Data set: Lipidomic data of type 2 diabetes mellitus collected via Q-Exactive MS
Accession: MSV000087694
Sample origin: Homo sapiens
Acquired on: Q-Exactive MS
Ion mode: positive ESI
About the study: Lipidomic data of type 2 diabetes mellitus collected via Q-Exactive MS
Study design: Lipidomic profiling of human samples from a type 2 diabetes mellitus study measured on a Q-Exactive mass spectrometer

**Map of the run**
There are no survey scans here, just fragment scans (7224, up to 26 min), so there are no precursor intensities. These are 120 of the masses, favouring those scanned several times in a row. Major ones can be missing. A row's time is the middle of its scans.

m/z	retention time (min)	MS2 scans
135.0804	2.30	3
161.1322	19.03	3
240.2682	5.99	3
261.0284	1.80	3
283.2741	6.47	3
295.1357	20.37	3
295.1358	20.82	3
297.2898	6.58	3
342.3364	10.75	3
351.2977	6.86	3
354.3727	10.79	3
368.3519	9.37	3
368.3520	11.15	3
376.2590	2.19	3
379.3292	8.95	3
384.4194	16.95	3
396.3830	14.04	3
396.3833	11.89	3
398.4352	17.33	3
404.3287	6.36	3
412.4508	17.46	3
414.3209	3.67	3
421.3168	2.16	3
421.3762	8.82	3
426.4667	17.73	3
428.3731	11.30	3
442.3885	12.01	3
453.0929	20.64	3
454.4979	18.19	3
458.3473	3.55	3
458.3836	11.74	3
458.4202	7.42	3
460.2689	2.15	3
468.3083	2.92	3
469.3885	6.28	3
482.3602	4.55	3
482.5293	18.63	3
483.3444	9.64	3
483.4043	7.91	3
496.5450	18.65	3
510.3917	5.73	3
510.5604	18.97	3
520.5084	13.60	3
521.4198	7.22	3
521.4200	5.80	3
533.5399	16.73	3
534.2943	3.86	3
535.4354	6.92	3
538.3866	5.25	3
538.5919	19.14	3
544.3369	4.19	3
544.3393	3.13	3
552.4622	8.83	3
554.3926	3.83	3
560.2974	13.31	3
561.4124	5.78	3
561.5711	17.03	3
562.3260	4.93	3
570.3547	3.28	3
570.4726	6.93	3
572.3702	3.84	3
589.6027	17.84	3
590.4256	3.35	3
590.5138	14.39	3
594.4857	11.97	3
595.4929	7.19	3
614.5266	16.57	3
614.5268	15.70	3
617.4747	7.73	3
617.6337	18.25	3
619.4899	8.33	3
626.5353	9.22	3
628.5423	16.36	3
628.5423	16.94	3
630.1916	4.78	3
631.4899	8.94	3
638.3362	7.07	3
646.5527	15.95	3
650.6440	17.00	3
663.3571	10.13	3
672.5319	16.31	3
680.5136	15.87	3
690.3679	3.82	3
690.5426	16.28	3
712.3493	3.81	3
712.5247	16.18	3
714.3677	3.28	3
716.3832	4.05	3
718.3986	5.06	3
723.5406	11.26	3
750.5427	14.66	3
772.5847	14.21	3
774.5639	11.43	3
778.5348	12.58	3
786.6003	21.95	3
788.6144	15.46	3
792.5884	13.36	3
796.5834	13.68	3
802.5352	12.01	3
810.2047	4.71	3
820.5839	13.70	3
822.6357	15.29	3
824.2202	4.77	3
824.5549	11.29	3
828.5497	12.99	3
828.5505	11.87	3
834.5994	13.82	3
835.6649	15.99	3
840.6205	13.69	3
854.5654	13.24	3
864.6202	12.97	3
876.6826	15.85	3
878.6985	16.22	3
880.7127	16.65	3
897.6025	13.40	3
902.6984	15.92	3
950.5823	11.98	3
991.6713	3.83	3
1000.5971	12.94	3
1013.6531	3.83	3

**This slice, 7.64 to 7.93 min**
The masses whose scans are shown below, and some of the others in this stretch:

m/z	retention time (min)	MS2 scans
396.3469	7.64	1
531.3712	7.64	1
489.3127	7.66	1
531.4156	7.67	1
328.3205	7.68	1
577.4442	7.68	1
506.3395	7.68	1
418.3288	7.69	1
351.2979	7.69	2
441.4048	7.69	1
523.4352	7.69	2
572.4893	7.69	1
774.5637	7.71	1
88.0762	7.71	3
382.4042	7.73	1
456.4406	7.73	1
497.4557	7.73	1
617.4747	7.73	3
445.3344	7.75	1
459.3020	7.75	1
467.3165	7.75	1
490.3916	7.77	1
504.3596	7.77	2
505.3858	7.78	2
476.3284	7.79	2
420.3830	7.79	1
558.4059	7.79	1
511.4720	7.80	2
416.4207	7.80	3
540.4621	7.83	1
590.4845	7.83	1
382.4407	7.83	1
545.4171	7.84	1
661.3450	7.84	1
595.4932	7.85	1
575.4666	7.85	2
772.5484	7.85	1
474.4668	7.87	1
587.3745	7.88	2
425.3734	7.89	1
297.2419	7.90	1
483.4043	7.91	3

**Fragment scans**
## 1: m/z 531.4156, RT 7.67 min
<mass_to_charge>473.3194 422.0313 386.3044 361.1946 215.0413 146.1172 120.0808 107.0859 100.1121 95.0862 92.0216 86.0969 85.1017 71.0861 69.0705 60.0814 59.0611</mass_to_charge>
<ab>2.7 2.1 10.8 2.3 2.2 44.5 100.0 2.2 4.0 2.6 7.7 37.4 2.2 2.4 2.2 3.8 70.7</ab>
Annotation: Likely formula C32H54N2O4 ([M+H]+, ion C32H55N2O4+). Likely class: Carboxylic acids and derivatives.
Assigned peaks: 59.0611 = C2H7N2+ | 86.0969 = C5H12N+ | 120.0808 = C8H10N+ | 146.1172 = C7H16NO2+
Candidates for C32H54N2O4 [M+H]+, with the chance of each: CCCCCCCCCCCC(=O)NC(Cc1ccccc1)C(=O)NC(CCCCCCCCC)C(=O)O, p=17% | CCCCCCCCCCCC(=O)NC(Cc1ccccc1)C(=O)NCCCCCCCCCCC(=O)O, p=14% | CCCCCCCCCCCCCCCCC(=O)NC(Cc1ccccc1)C(=O)NC(CC(C)C)C(=O)O (in silico), p=7% | something else, p=62%

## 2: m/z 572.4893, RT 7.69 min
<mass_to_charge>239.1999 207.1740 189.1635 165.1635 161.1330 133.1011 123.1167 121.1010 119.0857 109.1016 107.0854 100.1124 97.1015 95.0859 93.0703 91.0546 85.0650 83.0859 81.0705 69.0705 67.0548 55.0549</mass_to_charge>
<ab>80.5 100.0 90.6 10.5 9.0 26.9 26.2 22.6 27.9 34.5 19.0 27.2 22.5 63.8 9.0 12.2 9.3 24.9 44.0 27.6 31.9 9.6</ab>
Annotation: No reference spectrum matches. No formula scored well. Fragments with one fitting formula: 161.1330 C12H17+, 133.1011 C10H13+, 123.1167 C9H15+, 121.1010 C9H13+, 119.0857 C9H11+, 109.1016 C8H13+, 107.0854 C8H11+, 100.1124 C6H14N+, 97.1015 C7H13+, 95.0859 C7H11+, 93.0703 C7H9+, 91.0546 C7H7+, 85.0650 C5H9O+, 83.0859 C6H11+, 81.0705 C6H9+, 69.0705 C5H9+, 67.0548 C5H7+.

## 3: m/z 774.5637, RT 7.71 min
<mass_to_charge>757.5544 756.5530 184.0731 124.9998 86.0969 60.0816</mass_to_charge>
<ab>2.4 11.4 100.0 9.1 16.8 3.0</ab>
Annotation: Likely formula C42H80NO9P ([M+H]+, ion C42H81NO9P+). Likely class: Glycerophospholipids.
Assigned peaks: 86.0969 = C5H12N+ | 124.9998 = C2H6O4P+ | 184.0731 = C5H15NO4P+ | 756.5530 = C42H79NO8P+ loss of H2O

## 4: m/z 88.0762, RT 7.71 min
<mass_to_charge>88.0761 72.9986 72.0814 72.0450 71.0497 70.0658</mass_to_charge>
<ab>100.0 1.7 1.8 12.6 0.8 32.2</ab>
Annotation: Likely formula C4H9NO ([M+H]+, ion C4H10NO+).
Assigned peaks: 70.0658 = C4H8N+ loss of H2O | 72.0450 = C3H6NO+ loss of CH4 | 88.0761 = C4H10NO+ precursor

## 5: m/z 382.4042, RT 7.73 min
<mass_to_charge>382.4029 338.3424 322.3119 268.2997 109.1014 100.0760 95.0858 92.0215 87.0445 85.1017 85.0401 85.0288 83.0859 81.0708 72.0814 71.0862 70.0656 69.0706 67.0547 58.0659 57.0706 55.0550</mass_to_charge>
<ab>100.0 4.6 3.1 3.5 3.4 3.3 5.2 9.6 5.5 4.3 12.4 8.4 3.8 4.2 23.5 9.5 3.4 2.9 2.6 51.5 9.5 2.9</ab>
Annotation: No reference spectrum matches. No formula scored well. Fragments with one fitting formula: 109.1014 C8H13+, 100.0760 C5H10NO+, 95.0858 C7H11+, 87.0445 C4H7O2+, 85.1017 C6H13+, 85.0401 C3H5N2O+, 85.0288 C4H5O2+, 83.0859 C6H11+, 72.0814 C4H10N+, 71.0862 C5H11+, 70.0656 C4H8N+, 67.0547 C5H7+.

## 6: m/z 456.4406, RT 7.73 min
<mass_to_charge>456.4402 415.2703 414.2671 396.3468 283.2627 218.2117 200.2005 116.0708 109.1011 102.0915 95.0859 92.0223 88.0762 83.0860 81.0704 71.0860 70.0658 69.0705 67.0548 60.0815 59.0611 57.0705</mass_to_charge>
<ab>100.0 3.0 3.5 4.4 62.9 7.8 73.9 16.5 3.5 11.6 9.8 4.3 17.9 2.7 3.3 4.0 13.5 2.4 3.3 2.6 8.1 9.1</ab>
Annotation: Ion formula probably C28H58NO3+.
Assigned peaks: 57.0705 = C4H9+ | 67.0548 = C5H7+ | 71.0860 = C5H11+ | 81.0704 = C6H9+ | 95.0859 = C7H11+ | 109.1011 = C8H13+ | 200.2005 = C12H26NO+ | 218.2117 = C12H28NO2+ | 456.4402 = C28H58NO3+ precursor

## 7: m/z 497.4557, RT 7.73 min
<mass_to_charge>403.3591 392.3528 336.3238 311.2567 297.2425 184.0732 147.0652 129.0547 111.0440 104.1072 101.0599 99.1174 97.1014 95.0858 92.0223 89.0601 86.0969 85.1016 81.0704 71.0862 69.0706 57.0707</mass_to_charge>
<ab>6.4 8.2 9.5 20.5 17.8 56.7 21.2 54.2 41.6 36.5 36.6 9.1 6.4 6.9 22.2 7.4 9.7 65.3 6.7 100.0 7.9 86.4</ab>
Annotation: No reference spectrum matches. No formula scored well. Fragments with one fitting formula: 129.0547 C6H9O3+, 111.0440 C6H7O2+, 104.1072 C5H14NO+, 101.0599 C5H9O2+, 99.1174 C7H15+, 97.1014 C7H13+, 95.0858 C7H11+, 89.0601 C4H9O2+, 86.0969 C5H12N+, 85.1016 C6H13+, 81.0704 C6H9+, 71.0862 C5H11+, 69.0706 C5H9+.

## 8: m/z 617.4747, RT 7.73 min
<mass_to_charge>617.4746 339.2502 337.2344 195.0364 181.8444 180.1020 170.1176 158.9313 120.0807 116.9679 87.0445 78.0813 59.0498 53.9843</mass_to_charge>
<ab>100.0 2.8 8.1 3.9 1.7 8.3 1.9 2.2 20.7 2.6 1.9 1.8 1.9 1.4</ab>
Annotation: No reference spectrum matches. No formula scored well. Fragments with one fitting formula: 170.1176 C9H16NO2+, 120.0807 C8H10N+, 87.0445 C4H7O2+.

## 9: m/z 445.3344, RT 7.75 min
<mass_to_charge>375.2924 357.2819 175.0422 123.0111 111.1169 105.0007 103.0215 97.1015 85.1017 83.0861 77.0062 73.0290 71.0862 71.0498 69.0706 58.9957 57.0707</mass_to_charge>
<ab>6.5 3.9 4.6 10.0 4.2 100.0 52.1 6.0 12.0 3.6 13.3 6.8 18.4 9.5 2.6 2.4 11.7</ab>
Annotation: Level 4: C25H49O4S+.
Assigned peaks: 57.0707 = C4H9+ | 71.0498 = C4H7O+ | 71.0862 = C5H11+ | 73.0290 = C3H5O2+ | 77.0062 = C2H5OS+ | 85.1017 = C6H13+ | 97.1015 = C7H13+ | 103.0215 = C4H7OS+ | 105.0007 = C3H5O2S+ | 111.1169 = C8H15+ | 123.0111 = C3H7O3S+ | 175.0422 = C7H11O3S+ | 375.2924 = C21H43O3S+ loss of C4H6O

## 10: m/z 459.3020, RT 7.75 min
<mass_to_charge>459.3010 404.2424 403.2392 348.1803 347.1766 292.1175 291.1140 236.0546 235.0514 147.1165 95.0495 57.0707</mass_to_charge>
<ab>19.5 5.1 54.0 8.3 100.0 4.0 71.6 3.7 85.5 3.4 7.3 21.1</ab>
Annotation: Likely formula C28H43O3P ([M+H]+, ion C28H44O3P+).

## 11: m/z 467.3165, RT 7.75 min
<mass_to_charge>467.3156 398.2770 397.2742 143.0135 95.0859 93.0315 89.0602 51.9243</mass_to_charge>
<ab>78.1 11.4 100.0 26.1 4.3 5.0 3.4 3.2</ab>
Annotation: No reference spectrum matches. Ranked ion formulas (unconfirmed): C30H43O4+ 0.17.

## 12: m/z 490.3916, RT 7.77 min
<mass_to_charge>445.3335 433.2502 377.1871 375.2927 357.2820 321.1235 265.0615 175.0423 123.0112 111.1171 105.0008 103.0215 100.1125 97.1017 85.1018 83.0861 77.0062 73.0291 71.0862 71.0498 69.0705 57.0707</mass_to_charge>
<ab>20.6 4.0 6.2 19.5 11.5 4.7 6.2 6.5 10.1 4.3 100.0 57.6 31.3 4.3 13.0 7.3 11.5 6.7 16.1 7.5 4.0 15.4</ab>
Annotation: Ion formula probably C27H56NO4S+.
Assigned peaks: 57.0707 = C4H9+ | 71.0498 = C4H7O+ | 71.0862 = C5H11+ | 73.0291 = C3H5O2+ | 77.0062 = C2H5OS+ | 83.0861 = C6H11+ | 85.1018 = C6H13+ | 97.1017 = C7H13+ | 100.1125 = C6H14N+ | 103.0215 = C4H7OS+ | 105.0008 = C3H5O2S+ | 111.1171 = C8H15+ | 123.0112 = C3H7O3S+ | 175.0423 = C7H11O3S+ | 357.2820 = C21H41O2S+ | 375.2927 = C21H43O3S+

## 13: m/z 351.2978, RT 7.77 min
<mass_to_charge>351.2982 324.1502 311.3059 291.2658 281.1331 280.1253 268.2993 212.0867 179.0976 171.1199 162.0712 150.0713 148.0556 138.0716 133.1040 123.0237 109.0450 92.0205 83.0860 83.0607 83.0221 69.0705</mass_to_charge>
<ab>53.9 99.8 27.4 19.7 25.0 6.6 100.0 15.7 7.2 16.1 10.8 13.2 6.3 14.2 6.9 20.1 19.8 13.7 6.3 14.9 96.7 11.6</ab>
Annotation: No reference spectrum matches. No formula scored well. Fragments with one fitting formula: 83.0860 C6H11+, 83.0607 C4H7N2+, 69.0705 C5H9+.

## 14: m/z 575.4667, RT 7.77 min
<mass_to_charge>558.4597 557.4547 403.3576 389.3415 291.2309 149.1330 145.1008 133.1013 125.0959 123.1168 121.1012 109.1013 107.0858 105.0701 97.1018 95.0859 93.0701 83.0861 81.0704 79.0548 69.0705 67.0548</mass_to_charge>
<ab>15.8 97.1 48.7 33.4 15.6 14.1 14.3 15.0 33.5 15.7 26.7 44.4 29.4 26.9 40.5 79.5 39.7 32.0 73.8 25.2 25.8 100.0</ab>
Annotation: Ion formula probably C36H63O5+.
Assigned peaks: 67.0548 = C5H7+ | 69.0705 = C5H9+ | 79.0548 = C6H7+ | 81.0704 = C6H9+ | 83.0861 = C6H11+ | 93.0701 = C7H9+ | 95.0859 = C7H11+ | 97.1018 = C7H13+ | 105.0701 = C8H9+ | 107.0858 = C8H11+ | 109.1013 = C8H13+ | 121.1012 = C9H13+ | 123.1168 = C9H15+ | 125.0959 = C8H13O+ | 133.1013 = C10H13+ | 145.1008 = C11H13+ | 149.1330 = C11H17+ | 389.3415 = C26H45O2+ | 403.3576 = C27H47O2+

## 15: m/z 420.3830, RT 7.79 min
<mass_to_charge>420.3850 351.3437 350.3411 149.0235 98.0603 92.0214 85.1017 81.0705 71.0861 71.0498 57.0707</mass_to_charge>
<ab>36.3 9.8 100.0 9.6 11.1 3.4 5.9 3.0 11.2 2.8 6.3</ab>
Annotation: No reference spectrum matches. No formula scored well. Fragments with one fitting formula: 98.0603 C5H8NO+, 85.1017 C6H13+, 71.0861 C5H11+.

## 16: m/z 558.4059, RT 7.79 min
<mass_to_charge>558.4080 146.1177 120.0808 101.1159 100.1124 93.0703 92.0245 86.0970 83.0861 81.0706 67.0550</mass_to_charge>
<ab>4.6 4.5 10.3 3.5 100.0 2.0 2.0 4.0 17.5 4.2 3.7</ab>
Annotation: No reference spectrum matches. No formula scored well. Fragments with one fitting formula: 120.0808 C8H10N+, 100.1124 C6H14N+, 83.0861 C6H11+.

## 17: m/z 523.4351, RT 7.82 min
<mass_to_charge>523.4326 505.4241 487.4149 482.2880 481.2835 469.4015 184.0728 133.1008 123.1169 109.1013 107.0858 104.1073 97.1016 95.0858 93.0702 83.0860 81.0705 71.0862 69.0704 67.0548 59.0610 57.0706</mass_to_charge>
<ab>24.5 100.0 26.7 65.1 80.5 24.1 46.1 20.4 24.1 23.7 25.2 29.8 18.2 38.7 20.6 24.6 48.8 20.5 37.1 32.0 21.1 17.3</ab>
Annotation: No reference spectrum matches. No formula scored well. Mass differences fit 2 H2O to 487.4149. Fragments with one fitting formula: 123.1169 C9H15+, 109.1013 C8H13+, 107.0858 C8H11+, 104.1073 C5H14NO+, 97.1016 C7H13+, 95.0858 C7H11+, 93.0702 C7H9+, 83.0860 C6H11+, 81.0705 C6H9+, 71.0862 C5H11+, 69.0704 C5H9+, 67.0548 C5H7+, 59.0610 C2H7N2+.

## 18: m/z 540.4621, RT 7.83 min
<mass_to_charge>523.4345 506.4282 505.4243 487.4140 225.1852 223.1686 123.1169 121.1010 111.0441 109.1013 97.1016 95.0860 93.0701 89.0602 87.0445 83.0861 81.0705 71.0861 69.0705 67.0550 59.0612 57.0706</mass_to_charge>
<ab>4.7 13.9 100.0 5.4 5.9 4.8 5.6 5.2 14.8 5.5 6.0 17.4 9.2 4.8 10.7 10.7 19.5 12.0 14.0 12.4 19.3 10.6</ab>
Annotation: Ion formula probably C32H62NO5+.

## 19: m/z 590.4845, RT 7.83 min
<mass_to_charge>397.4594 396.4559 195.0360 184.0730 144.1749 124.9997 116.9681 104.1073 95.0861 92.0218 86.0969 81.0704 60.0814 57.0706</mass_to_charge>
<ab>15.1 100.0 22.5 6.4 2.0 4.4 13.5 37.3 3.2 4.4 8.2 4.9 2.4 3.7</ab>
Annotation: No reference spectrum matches. No formula scored well. Fragments with one fitting formula: 104.1073 C5H14NO+, 86.0969 C5H12N+.

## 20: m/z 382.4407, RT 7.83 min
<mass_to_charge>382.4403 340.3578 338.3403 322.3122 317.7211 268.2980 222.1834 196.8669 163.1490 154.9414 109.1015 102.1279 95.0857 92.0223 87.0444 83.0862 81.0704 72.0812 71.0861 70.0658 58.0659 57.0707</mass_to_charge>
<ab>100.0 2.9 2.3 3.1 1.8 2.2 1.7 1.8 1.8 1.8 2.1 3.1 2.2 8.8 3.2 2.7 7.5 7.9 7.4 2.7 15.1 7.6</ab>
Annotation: Ion formula probably C26H56N+. This scan alone may not settle the call.

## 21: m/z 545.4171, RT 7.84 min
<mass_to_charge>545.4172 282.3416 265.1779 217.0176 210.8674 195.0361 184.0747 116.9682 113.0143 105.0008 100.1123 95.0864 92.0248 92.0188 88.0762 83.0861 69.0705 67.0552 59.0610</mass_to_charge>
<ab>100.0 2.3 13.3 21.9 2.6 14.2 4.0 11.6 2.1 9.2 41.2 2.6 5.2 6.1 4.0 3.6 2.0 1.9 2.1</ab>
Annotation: Ion formula probably C32H58NaO5+. Another ion of the same compound would help confirm this.

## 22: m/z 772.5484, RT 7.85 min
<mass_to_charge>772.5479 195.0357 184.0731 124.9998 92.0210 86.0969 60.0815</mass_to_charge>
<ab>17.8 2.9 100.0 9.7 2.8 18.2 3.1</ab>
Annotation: Probably PC 34:3;O, C42H78NO9P, as [M+H]+.
Assigned peaks: 86.0969 = C5H12N+ | 124.9998 = C2H6O4P+ | 184.0731 = C5H15NO4P+ | 772.5479 = C42H79NO9P+ precursor

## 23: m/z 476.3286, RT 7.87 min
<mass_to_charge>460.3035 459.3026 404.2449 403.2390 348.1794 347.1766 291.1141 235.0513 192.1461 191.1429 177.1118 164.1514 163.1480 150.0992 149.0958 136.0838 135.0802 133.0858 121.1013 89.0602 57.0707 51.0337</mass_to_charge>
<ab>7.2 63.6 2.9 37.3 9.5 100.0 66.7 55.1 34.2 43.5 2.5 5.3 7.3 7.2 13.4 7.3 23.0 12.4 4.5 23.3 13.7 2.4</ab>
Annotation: Comes out with scan 10, and together they fit one molecule, C28H43O3P, as [M+H]+ there and [M+NH4]+ here. So this ion is probably C28H47NO3P+.

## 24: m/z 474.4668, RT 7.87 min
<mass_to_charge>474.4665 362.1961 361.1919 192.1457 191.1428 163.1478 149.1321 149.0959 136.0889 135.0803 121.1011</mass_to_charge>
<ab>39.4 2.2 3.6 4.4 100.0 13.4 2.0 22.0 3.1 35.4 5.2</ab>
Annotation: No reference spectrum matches. No formula scored well. Fragments with one fitting formula: 135.0803 C9H11O+, 121.1011 C9H13+.

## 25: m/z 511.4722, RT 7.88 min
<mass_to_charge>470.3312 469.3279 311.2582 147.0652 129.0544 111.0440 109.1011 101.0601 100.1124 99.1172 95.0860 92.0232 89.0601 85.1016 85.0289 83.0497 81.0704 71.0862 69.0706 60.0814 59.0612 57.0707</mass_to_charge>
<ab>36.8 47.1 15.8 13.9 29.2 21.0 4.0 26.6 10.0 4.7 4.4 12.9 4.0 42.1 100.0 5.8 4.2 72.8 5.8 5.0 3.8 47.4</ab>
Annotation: Ion formula C32H63O4+; adduct and structure open. Likely class: Fatty Acyls.
Assigned peaks: 57.0707 = C4H9+ | 69.0706 = C5H9+ | 71.0862 = C5H11+ | 81.0704 = C6H9+ | 83.0497 = C5H7O+ | 85.0289 = C4H5O2+ | 85.1016 = C6H13+ | 95.0860 = C7H11+ | 99.1172 = C7H15+ | 101.0601 = C5H9O2+ | 111.0440 = C6H7O2+ | 129.0544 = C6H9O3+ | 147.0652 = C6H11O4+ | 311.2582 = C19H35O3+

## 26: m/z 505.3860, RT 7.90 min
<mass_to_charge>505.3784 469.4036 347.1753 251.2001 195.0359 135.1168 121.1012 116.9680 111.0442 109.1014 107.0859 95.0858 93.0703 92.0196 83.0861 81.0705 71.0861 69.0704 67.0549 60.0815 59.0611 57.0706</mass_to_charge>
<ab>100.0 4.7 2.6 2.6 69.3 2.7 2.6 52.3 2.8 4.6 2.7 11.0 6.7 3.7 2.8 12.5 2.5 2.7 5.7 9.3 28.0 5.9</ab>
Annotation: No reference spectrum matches. No formula scored well. Fragments with one fitting formula: 109.1014 C8H13+, 95.0858 C7H11+, 93.0703 C7H9+, 81.0705 C6H9+.

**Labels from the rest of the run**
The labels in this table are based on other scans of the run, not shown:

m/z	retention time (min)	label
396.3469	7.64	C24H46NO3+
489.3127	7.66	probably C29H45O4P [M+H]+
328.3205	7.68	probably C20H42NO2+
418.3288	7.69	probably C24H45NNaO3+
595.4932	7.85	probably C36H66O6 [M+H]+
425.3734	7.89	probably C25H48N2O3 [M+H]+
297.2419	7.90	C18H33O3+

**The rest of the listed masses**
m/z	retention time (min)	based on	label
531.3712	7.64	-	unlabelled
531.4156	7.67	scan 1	probably C32H54N2O4 [M+H]+
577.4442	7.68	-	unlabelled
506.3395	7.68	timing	probably [M+NH4]+ of the molecule that gives 489.3127 (C29H45O4P)
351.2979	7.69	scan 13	unlabelled
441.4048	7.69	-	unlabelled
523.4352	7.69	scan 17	unlabelled
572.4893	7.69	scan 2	unlabelled
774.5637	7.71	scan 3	probably C42H80NO9P [M+H]+
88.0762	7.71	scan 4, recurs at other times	probably C4H9NO [M+H]+ (perhaps background, or a peak's tail)
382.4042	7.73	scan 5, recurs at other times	unlabelled (perhaps background, or a peak's tail)
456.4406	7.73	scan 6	tentatively C28H58NO3+
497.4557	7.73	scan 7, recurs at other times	unlabelled (perhaps background, or a peak's tail)
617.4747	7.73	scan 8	unlabelled
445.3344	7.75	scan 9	C25H49O4S+
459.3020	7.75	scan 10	probably C28H43O3P [M+H]+
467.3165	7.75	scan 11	unlabelled
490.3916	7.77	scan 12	tentatively C27H56NO4S+
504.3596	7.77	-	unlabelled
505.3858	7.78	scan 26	unlabelled
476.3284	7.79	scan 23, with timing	probably [M+NH4]+ of the molecule that gives 459.3020 (C28H43O3P)
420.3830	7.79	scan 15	unlabelled
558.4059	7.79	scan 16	unlabelled
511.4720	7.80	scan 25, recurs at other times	C32H63O4+ (perhaps background, or a peak's tail)
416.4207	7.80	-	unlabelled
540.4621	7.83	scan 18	tentatively C32H62NO5+
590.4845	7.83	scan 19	unlabelled
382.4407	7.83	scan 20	tentatively C26H56N+
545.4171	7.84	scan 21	tentatively C32H58NaO5+
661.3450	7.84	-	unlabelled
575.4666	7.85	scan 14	tentatively C36H63O5+
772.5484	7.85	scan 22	likely PC 34:3;O, C42H78NO9P [M+H]+
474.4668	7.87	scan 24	unlabelled
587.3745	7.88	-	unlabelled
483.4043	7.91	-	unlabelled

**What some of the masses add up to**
- At 7.66 min, 2 masses probably come from one molecule, C29H45O4P: 489.3127 [M+H]+ and 506.3395 [M+NH4]+.
- At 7.75 min, 2 masses probably come from one molecule, C28H43O3P: 459.3020 [M+H]+ and 476.3284 [M+NH4]+.